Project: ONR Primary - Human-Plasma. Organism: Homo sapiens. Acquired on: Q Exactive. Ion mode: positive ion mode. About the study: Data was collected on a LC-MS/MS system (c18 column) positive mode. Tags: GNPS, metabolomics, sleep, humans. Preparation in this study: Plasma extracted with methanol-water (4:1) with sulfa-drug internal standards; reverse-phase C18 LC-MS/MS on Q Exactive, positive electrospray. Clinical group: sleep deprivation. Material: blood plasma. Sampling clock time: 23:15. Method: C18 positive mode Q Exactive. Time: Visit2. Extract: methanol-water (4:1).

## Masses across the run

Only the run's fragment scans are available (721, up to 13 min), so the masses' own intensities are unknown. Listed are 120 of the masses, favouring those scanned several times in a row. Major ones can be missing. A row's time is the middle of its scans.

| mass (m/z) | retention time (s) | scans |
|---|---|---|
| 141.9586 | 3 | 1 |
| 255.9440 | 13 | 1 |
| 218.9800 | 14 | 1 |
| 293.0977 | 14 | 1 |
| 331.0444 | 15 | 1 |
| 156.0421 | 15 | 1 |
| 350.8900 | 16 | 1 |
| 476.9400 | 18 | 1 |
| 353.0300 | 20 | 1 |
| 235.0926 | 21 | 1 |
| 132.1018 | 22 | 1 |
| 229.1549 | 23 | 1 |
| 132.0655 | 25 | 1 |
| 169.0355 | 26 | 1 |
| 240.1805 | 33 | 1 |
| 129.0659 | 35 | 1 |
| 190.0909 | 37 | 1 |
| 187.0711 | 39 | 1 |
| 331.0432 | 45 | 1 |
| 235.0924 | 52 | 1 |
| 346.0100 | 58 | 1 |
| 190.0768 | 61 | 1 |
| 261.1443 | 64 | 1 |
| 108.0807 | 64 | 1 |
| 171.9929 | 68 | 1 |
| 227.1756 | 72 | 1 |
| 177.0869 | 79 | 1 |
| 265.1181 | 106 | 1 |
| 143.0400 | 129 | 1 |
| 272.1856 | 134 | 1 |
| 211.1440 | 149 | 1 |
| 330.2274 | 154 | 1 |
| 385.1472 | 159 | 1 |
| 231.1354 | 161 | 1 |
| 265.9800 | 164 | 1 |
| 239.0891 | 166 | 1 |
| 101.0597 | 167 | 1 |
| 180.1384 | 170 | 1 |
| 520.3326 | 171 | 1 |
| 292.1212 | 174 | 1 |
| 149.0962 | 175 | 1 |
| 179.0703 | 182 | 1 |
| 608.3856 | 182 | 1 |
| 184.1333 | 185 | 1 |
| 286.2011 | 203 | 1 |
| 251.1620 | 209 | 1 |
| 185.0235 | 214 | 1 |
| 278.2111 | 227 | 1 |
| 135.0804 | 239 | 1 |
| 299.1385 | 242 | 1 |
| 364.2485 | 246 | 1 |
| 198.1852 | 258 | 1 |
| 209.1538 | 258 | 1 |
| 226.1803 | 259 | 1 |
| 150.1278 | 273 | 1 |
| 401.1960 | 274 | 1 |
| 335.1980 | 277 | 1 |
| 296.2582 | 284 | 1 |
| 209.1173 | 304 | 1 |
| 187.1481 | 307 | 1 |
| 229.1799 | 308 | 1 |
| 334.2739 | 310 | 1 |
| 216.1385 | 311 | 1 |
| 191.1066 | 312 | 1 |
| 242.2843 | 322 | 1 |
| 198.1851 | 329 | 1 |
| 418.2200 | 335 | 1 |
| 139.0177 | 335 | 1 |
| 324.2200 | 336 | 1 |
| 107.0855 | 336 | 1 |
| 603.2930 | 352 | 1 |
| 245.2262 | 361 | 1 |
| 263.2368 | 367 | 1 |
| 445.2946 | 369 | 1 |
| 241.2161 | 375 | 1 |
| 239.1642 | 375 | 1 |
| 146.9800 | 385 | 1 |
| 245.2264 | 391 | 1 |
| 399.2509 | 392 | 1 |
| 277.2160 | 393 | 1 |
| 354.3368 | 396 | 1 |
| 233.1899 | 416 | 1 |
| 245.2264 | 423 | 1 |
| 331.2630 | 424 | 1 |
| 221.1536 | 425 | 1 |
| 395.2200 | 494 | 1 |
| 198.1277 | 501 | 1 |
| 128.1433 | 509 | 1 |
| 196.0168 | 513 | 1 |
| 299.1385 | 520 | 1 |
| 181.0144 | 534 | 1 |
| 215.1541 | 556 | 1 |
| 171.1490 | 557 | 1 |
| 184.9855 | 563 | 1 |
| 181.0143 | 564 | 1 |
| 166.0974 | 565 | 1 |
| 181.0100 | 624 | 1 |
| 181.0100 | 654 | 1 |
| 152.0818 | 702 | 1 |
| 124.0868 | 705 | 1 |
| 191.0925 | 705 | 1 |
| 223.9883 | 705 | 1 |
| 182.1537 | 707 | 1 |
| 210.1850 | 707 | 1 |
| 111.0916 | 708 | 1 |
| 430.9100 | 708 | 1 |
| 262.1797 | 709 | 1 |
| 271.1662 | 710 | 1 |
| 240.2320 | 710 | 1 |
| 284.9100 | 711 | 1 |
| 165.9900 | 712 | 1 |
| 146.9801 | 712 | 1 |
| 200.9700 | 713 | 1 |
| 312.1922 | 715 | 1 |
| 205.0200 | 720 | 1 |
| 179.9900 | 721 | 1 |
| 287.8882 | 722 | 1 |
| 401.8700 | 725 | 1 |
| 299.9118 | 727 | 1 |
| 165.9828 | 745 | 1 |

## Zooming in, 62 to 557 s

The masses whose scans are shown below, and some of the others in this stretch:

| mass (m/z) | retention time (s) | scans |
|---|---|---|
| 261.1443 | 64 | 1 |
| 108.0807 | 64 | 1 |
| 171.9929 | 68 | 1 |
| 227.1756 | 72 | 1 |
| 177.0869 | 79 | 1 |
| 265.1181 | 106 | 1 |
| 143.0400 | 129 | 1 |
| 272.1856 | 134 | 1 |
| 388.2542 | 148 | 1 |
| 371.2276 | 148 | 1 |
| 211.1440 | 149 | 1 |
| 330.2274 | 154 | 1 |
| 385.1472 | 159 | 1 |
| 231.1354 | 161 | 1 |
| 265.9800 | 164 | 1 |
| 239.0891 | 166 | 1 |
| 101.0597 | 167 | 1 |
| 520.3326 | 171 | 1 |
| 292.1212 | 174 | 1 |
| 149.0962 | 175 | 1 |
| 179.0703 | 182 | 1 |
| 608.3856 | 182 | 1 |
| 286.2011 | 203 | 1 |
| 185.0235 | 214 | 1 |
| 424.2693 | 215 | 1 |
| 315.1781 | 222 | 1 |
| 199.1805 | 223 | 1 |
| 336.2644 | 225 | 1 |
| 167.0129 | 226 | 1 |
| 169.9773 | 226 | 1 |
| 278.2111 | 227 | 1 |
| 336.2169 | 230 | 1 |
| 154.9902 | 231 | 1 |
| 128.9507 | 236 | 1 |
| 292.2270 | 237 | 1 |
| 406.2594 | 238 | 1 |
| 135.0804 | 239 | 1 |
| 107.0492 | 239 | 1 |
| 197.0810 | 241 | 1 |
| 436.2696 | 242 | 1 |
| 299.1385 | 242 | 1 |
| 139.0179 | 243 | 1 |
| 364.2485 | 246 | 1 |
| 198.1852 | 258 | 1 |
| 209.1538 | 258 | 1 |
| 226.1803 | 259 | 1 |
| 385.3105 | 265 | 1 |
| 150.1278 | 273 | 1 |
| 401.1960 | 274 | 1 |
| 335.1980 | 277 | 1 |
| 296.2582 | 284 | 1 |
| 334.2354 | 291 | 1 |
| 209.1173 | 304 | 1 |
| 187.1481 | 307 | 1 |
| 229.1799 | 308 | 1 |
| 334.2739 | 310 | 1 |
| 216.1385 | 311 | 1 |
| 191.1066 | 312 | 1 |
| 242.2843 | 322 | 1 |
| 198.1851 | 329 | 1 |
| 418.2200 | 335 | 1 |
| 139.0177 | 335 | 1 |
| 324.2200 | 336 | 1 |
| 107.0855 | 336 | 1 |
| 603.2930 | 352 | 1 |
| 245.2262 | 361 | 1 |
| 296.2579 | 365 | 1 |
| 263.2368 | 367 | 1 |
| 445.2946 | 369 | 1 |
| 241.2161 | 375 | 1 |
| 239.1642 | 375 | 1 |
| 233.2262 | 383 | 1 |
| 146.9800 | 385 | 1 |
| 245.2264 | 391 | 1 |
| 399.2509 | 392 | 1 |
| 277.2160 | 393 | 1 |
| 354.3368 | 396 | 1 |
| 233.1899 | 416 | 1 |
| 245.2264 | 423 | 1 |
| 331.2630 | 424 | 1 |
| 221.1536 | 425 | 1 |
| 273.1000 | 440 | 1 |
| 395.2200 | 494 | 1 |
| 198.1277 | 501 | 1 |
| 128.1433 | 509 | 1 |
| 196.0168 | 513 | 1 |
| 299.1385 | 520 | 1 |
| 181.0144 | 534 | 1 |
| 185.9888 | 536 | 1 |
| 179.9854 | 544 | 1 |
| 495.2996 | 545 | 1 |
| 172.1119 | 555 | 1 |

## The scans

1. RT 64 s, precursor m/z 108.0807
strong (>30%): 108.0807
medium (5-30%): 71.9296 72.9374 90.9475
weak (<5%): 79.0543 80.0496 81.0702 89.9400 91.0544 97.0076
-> Best ion formula, uncertain: C7H10N+.

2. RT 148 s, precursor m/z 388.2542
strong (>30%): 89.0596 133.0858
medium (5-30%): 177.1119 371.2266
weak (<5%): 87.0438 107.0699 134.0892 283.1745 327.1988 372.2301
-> C16H34O9, seen as [M+NH4]+; assigned to Octaethylene glycol, OCCOCCOCCOCCOCCOCCOCCOCCO. Estimated probability 0.91. Likely class: Organooxygen compounds.
Structure candidates for C16H34O9 [M+NH4]+, most likely first: 0.91 Octaethylene glycol, OCCOCCOCCOCCOCCOCCOCCOCCO | 0.09 none of these
Assigned peaks: 87.0438: C4H7O2+ | 89.0596: C4H9O2+ (*CCOCCO) | 133.0858: C6H13O3+ (*CCOCCOCCO) | 177.1119: C8H17O4+ (*CCOCCOCCOCCO) | 371.2266: C16H35O9+ (NH3 lost)

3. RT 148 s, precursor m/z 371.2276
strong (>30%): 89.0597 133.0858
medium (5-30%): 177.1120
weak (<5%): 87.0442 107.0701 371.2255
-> Elutes with scan 2, and the two masses fit one molecule, C16H34O9, as [M+NH4]+ there and [M+H]+ here. That would make the ion C16H35O9+.
Assigned peaks: 89.0597: C4H9O2+ | 133.0858: C6H13O3+ | 177.1120: C8H17O4+ (C8H18O5 lost) | 371.2255: precursor

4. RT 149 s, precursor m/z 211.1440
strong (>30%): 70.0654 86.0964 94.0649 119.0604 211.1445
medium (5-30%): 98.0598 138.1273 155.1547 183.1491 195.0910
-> Formula C11H18N2O2, ion [M+H]+. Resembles Cyclo(proline-leucine) (CC(C)CC1N=C(O)C2CCCN2C1=O) but not peak for peak; possibly an isomer. (Organic acids and derivatives / Carboxylic acids and derivatives).
Assigned peaks: 70.0654: C4H8N+ (C7H11NO2 lost) | 86.0964: C5H12N+ (C6H7NO2 lost) | 98.0598: C5H8NO+ (C6H11NO lost) | 138.1273: C9H16N+ (C2H3NO2 lost) | 155.1547: C9H19N2+ (C2O2 lost) | 183.1491: C10H19N2O+ (CO lost) | 211.1445: precursor

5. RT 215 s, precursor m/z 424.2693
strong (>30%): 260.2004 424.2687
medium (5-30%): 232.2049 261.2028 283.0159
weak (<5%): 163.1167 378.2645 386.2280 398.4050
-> The ion is C23H38NO6+. Estimated probability 0.92.
Assigned peaks: 260.2004: C17H26NO+ (C6H12O5 lost) | 378.2645: C22H36NO4+ (CH2O2 lost) | 424.2687: precursor

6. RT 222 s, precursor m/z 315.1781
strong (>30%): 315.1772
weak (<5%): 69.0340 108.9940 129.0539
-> Best ion formula, uncertain: C14H28NaO6+. Estimated probability 0.51.
Assigned peaks: 69.0340: C4H5O+ | 129.0539: C6H9O3+ | 315.1772: precursor

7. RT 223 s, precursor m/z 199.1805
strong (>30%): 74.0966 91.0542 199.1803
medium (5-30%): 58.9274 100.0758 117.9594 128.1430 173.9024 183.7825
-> C11H23N2O+; most likely C11H22N2O as [M+H]+. No structure assigned. Estimated probability 0.88. Likely class: Organic carbonic acids and derivatives.
Structure candidates for C11H22N2O [M+H]+, most likely first: 0.20 3-cyclohexyl-1,1-diethylurea, CCN(CC)C(=O)NC1CCCCC1 | 0.80 none of these
Assigned peaks: 74.0966: C4H12N+ (C7H11NO lost) | 91.0542: C7H7+ | 100.0758: C5H10NO+ (C6H13N lost) | 128.1430: C8H18N+ (C3H5NO lost) | 199.1803: precursor

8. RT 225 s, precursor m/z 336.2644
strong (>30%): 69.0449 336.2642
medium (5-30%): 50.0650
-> C19H34N3O2+; most likely C19H33N3O2 as [M+H]+. No structure assigned. A better scan would help confirm this. Estimated probability 0.72.
Assigned peaks: 69.0449: C3H5N2+ | 336.2642: precursor

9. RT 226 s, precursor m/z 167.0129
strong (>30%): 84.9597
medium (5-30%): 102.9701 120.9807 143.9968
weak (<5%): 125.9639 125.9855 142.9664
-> Reads as inorganic or metal-containing ion. Estimated probability 0.80.

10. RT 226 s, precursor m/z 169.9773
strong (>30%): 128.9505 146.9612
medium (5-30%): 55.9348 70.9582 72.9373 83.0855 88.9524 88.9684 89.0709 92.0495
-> Reads as inorganic or metal-containing ion. Estimated probability 0.80.

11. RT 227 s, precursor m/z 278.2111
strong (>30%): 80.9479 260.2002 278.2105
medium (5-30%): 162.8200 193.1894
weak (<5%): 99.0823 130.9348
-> The ion is C17H28NO2+.

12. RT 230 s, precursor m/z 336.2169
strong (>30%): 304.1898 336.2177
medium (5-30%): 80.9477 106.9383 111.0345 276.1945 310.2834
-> The ion is C19H30NO4+. A better scan would help confirm this.

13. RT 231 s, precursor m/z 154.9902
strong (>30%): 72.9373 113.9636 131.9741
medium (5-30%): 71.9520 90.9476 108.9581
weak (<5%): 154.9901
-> Reads as inorganic or metal-containing ion. Estimated probability 0.80.

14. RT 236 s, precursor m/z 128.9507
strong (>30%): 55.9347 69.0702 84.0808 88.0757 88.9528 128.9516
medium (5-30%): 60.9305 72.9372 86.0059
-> Reads as iron adduct ion (FeC2H3NO2+). A better scan would help confirm this. Estimated probability 0.95.

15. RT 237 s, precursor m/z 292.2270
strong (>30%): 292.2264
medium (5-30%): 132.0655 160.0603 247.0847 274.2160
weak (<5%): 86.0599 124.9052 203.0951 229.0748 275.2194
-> Best ion formula, uncertain: C18H30NO2+.

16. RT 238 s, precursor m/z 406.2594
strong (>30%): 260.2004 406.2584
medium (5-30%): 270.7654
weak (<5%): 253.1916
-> Best ion formula, uncertain: C23H36NO5+. A better scan would help confirm this. Estimated probability 0.75.
Assigned peaks: 260.2004: C17H26NO+ (C6H10O4 lost) | 406.2584: precursor

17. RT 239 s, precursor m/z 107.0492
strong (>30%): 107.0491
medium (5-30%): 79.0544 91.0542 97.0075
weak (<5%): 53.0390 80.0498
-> The ion is C7H7O+. Estimated probability 1.00.
Assigned peaks: 53.0390: C4H5+ (C3H2O lost) | 79.0544: C6H7+ (CO lost) | 107.0491: precursor

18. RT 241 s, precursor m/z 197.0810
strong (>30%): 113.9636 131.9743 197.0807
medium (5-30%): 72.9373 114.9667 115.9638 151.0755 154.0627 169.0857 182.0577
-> C10H13O4+; most likely C10H12O4 as [M+H]+. No structure assigned. Much of the strong signal is not assigned to this ion.

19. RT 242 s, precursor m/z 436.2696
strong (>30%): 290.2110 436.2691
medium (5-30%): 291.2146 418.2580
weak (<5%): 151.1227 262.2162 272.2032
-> C24H38NO6+; most likely C24H37NO6 as [M+H]+. No structure assigned. Estimated probability 0.76.
Assigned peaks: 290.2110: C18H28NO2+ (C6H10O4 lost) | 418.2580: C24H36NO5+ (H2O lost) | 436.2691: precursor

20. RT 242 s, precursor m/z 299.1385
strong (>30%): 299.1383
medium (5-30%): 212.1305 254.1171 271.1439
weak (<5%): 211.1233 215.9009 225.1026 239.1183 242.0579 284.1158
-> C17H19N2O3+; most likely C17H18N2O3 as [M+H]+. No structure assigned. A better scan would help confirm this. Estimated probability 0.71.
Assigned peaks: 211.1233: C14H15N2+ (C3H4O3 lost) | 212.1305: C14H16N2+• | 225.1026: C14H13N2O+ (C3H6O2 lost) | 239.1183: C15H15N2O+ (C2H4O2 lost) | 254.1171: C16H16NO2+ (CH3NO lost) | 271.1439: C16H19N2O2+ (CO lost) | 284.1158: C16H16N2O3+• | 299.1383: precursor

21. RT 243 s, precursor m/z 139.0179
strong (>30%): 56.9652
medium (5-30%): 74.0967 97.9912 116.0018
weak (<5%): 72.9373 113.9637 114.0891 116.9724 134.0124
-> Reads as inorganic or metal-containing ion. Estimated probability 0.80.

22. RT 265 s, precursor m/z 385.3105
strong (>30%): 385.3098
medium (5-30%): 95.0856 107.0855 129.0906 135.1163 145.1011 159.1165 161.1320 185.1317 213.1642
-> Best ion formula, uncertain: C26H41O2+. Estimated probability 0.89.
Assigned peaks: 95.0856: C7H11+ | 107.0855: C8H11+ | 129.0906: C7H13O2+ | 135.1163: C10H15+ | 145.1011: C11H13+ | 159.1165: C12H15+ | 161.1320: C12H17+ | 185.1317: C14H17+ | 213.1642: C16H21+ (C10H20O2 lost) | 385.3098: precursor

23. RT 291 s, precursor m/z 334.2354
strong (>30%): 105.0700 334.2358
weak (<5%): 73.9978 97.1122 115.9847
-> The ion is C18H33NNaO3+. Another ion of the same compound would help confirm this. Estimated probability 0.91.
Assigned peaks: 105.0700: C8H9+ | 334.2358: precursor

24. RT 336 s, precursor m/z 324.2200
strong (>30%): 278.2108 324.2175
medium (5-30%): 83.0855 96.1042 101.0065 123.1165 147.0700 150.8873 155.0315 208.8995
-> Fragments with one fitting formula: 123.1165 C9H15+, 83.0855 C6H11+. No confident formula. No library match.

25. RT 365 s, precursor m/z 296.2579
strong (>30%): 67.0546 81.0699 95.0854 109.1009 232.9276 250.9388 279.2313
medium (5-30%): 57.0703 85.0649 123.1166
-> The ion is C18H34NO2+. Estimated probability 1.00.
Assigned peaks: 57.0703: C4H9+ | 67.0546: C5H7+ | 81.0699: C6H9+ | 85.0649: C5H9O+ | 95.0854: C7H11+ | 109.1009: C8H13+ (C10H21NO2 lost) | 123.1166: C9H15+ (C9H19NO2 lost) | 279.2313: C18H31O2+ (NH3 lost)

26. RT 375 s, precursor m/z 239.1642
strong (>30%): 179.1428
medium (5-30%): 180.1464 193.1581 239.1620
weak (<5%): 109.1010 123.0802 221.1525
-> Tentatively 3,4-Dimethyl-5-pentyl-2-furanpropanoic acid, CCCCCc1oc(CCC(=O)O)c(C)c1C or a related isomer (C14H22O3, [M+H]+). Estimated probability 0.57.
Structure candidates for C14H22O3 [M+H]+, most likely first: 0.44 3,4-Dimethyl-5-pentyl-2-furanpropanoic acid, CCCCCc1oc(CCC(=O)O)c(C)c1C | 0.56 none of these
Assigned peaks: 123.0802: C8H11O+ (C6H12O2 lost) | 179.1428: C12H19O+ (C2H4O2 lost) | 193.1581: C13H21O+ (CH2O2 lost) | 239.1620: precursor

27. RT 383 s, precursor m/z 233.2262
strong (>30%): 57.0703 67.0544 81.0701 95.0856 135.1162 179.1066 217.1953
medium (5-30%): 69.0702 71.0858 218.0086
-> The ion is C17H29+. Estimated probability 0.99.
Assigned peaks: 57.0703: C4H9+ (C13H20 lost) | 67.0544: C5H7+ (C12H22 lost) | 69.0702: C5H9+ (C12H20 lost) | 71.0858: C5H11+ (C12H18 lost) | 81.0701: C6H9+ (C11H20 lost) | 95.0856: C7H11+ (C10H18 lost) | 135.1162: C10H15+ (C7H14 lost) | 217.1953: C16H25+ (CH4 lost)

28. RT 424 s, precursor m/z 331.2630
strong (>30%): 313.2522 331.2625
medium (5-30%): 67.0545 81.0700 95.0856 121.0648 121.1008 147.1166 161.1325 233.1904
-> The ion is C22H35O2+. Estimated probability 1.00.
Assigned peaks: 67.0545: C5H7+ | 81.0700: C6H9+ | 95.0856: C7H11+ | 121.0648: C8H9O+ | 121.1008: C9H13+ | 147.1166: C11H15+ (C11H20O2 lost) | 161.1325: C12H17+ (C10H18O2 lost) | 233.1904: C16H25O+ (C6H10O lost) | 313.2522: C22H33O+ (H2O lost) | 331.2625: precursor

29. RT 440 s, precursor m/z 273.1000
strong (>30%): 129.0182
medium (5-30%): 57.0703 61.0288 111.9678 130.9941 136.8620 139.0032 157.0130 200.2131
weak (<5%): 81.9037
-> Fragments with one fitting formula: 61.0288 C2H5O2+, 57.0703 C4H9+. Candidate ion formulas, none certain: C11H18N2O4P+, score 0.17. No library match.

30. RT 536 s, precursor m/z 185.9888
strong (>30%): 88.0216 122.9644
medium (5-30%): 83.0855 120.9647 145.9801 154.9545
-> Reads as inorganic or metal-containing ion. Estimated probability 0.80.

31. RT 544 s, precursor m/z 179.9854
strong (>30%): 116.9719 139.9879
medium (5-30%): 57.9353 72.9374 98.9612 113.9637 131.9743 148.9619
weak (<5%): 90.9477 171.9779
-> Reads as iron adduct ion (FeC5H6N3O+). Estimated probability 0.97.

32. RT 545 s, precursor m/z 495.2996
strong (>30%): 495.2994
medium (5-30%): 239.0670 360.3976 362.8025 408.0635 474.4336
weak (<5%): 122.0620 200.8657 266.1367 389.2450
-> The ion is C29H45NaO3P+. Another ion of the same compound would help confirm this.

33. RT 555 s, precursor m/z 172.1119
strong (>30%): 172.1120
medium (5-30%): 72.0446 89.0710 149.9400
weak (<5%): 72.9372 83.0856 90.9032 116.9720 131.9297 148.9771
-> No confident formula. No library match.

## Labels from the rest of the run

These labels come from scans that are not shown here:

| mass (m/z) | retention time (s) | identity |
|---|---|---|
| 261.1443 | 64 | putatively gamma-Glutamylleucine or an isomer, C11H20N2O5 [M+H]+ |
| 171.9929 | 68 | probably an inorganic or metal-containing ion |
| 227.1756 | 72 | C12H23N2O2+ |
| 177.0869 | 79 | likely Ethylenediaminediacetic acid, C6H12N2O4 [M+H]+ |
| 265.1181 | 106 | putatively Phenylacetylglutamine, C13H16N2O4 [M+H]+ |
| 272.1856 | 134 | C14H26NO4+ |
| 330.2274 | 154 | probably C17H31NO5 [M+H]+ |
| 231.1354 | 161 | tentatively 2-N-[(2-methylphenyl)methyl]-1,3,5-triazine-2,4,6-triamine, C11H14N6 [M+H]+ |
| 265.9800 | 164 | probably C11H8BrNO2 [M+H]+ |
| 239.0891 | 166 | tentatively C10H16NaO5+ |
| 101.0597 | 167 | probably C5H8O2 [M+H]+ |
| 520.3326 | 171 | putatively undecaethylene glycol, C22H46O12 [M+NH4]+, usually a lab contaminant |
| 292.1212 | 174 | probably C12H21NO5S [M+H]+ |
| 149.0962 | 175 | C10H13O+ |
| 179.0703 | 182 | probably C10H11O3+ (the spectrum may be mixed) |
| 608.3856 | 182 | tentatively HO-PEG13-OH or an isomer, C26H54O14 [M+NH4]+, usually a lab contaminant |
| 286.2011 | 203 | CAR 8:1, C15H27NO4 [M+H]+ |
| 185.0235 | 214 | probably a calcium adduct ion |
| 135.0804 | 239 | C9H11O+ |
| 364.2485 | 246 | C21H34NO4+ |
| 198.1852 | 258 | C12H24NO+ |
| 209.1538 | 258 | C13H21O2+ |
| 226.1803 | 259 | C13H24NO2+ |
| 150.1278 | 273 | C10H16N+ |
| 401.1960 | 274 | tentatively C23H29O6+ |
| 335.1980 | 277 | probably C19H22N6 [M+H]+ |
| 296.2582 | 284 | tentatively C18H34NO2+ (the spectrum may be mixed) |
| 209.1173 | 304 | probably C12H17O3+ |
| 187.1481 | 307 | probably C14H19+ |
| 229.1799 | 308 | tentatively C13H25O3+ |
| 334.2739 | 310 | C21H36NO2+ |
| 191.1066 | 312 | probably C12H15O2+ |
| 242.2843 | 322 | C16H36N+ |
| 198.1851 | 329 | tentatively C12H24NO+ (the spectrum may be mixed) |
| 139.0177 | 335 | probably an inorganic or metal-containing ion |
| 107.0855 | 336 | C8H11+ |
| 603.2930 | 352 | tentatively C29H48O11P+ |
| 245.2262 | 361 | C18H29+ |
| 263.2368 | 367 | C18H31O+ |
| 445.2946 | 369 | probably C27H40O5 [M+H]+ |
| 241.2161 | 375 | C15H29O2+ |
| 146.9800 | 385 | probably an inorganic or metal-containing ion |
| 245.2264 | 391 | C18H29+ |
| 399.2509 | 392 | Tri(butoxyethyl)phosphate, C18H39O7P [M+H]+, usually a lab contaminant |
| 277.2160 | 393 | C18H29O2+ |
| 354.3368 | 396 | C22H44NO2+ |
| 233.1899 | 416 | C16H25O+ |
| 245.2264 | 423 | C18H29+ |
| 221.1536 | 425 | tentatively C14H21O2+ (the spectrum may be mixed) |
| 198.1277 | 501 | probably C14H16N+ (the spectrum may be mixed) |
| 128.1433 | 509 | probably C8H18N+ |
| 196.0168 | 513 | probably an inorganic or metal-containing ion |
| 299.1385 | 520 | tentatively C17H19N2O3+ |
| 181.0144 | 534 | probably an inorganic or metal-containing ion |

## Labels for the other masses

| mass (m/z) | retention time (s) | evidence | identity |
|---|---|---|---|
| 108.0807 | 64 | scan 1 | tentatively C7H10N+ |
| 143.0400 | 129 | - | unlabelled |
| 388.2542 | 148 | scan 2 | Octaethylene glycol, C16H34O9 [M+NH4]+, usually a lab contaminant |
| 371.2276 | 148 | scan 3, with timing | probably [M+H]+ of the molecule that gives 388.2542 (Octaethylene glycol), usually a lab contaminant |
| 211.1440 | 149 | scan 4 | tentatively Cyclo(proline-leucine) or an isomer, C11H18N2O2 [M+H]+ |
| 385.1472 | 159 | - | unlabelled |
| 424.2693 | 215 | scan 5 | C23H38NO6+ |
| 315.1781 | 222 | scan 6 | tentatively C14H28NaO6+ |
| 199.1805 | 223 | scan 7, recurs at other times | probably C11H22N2O [M+H]+ (perhaps background, or a peak's tail) |
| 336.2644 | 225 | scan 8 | probably C19H33N3O2 [M+H]+ |
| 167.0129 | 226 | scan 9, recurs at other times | probably an inorganic or metal-containing ion (perhaps background, or a peak's tail) |
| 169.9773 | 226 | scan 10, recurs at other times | probably an inorganic or metal-containing ion (perhaps background, or a peak's tail) |
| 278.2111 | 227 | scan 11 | probably C17H28NO2+ |
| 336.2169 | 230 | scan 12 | probably C19H30NO4+ |
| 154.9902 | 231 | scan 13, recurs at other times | probably an inorganic or metal-containing ion (perhaps background, or a peak's tail) |
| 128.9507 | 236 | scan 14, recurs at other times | probably an iron adduct ion (perhaps background, or a peak's tail) |
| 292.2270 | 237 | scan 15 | tentatively C18H30NO2+ |
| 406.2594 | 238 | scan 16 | tentatively C23H36NO5+ |
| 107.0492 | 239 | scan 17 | C7H7O+ |
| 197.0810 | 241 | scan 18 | probably C10H12O4 [M+H]+ (the spectrum may be mixed) |
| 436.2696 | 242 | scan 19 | probably C24H37NO6 [M+H]+ |
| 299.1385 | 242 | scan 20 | probably C17H18N2O3 [M+H]+ |
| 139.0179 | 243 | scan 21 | probably an inorganic or metal-containing ion |
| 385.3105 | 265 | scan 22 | tentatively C26H41O2+ |
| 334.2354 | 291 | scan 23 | probably C18H33NNaO3+ |
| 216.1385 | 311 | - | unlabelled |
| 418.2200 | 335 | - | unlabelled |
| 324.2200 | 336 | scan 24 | unlabelled |
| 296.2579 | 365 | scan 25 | C18H34NO2+ |
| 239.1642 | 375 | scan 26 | tentatively 3,4-Dimethyl-5-pentyl-2-furanpropanoic acid or an isomer, C14H22O3 [M+H]+ |
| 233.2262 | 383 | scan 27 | C17H29+ |
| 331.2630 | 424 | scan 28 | C22H35O2+ |
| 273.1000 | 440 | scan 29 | unlabelled |
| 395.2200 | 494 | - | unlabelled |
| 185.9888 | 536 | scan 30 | probably an inorganic or metal-containing ion |
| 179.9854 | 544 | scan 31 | probably an iron adduct ion |
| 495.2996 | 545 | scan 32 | probably C29H45NaO3P+ |
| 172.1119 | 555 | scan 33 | unlabelled |

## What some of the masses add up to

- At 148 s, 2 masses probably come from one molecule, Octaethylene glycol (C16H34O9), usually a lab contaminant: 388.2542 [M+NH4]+ and 371.2276 [M+H]+.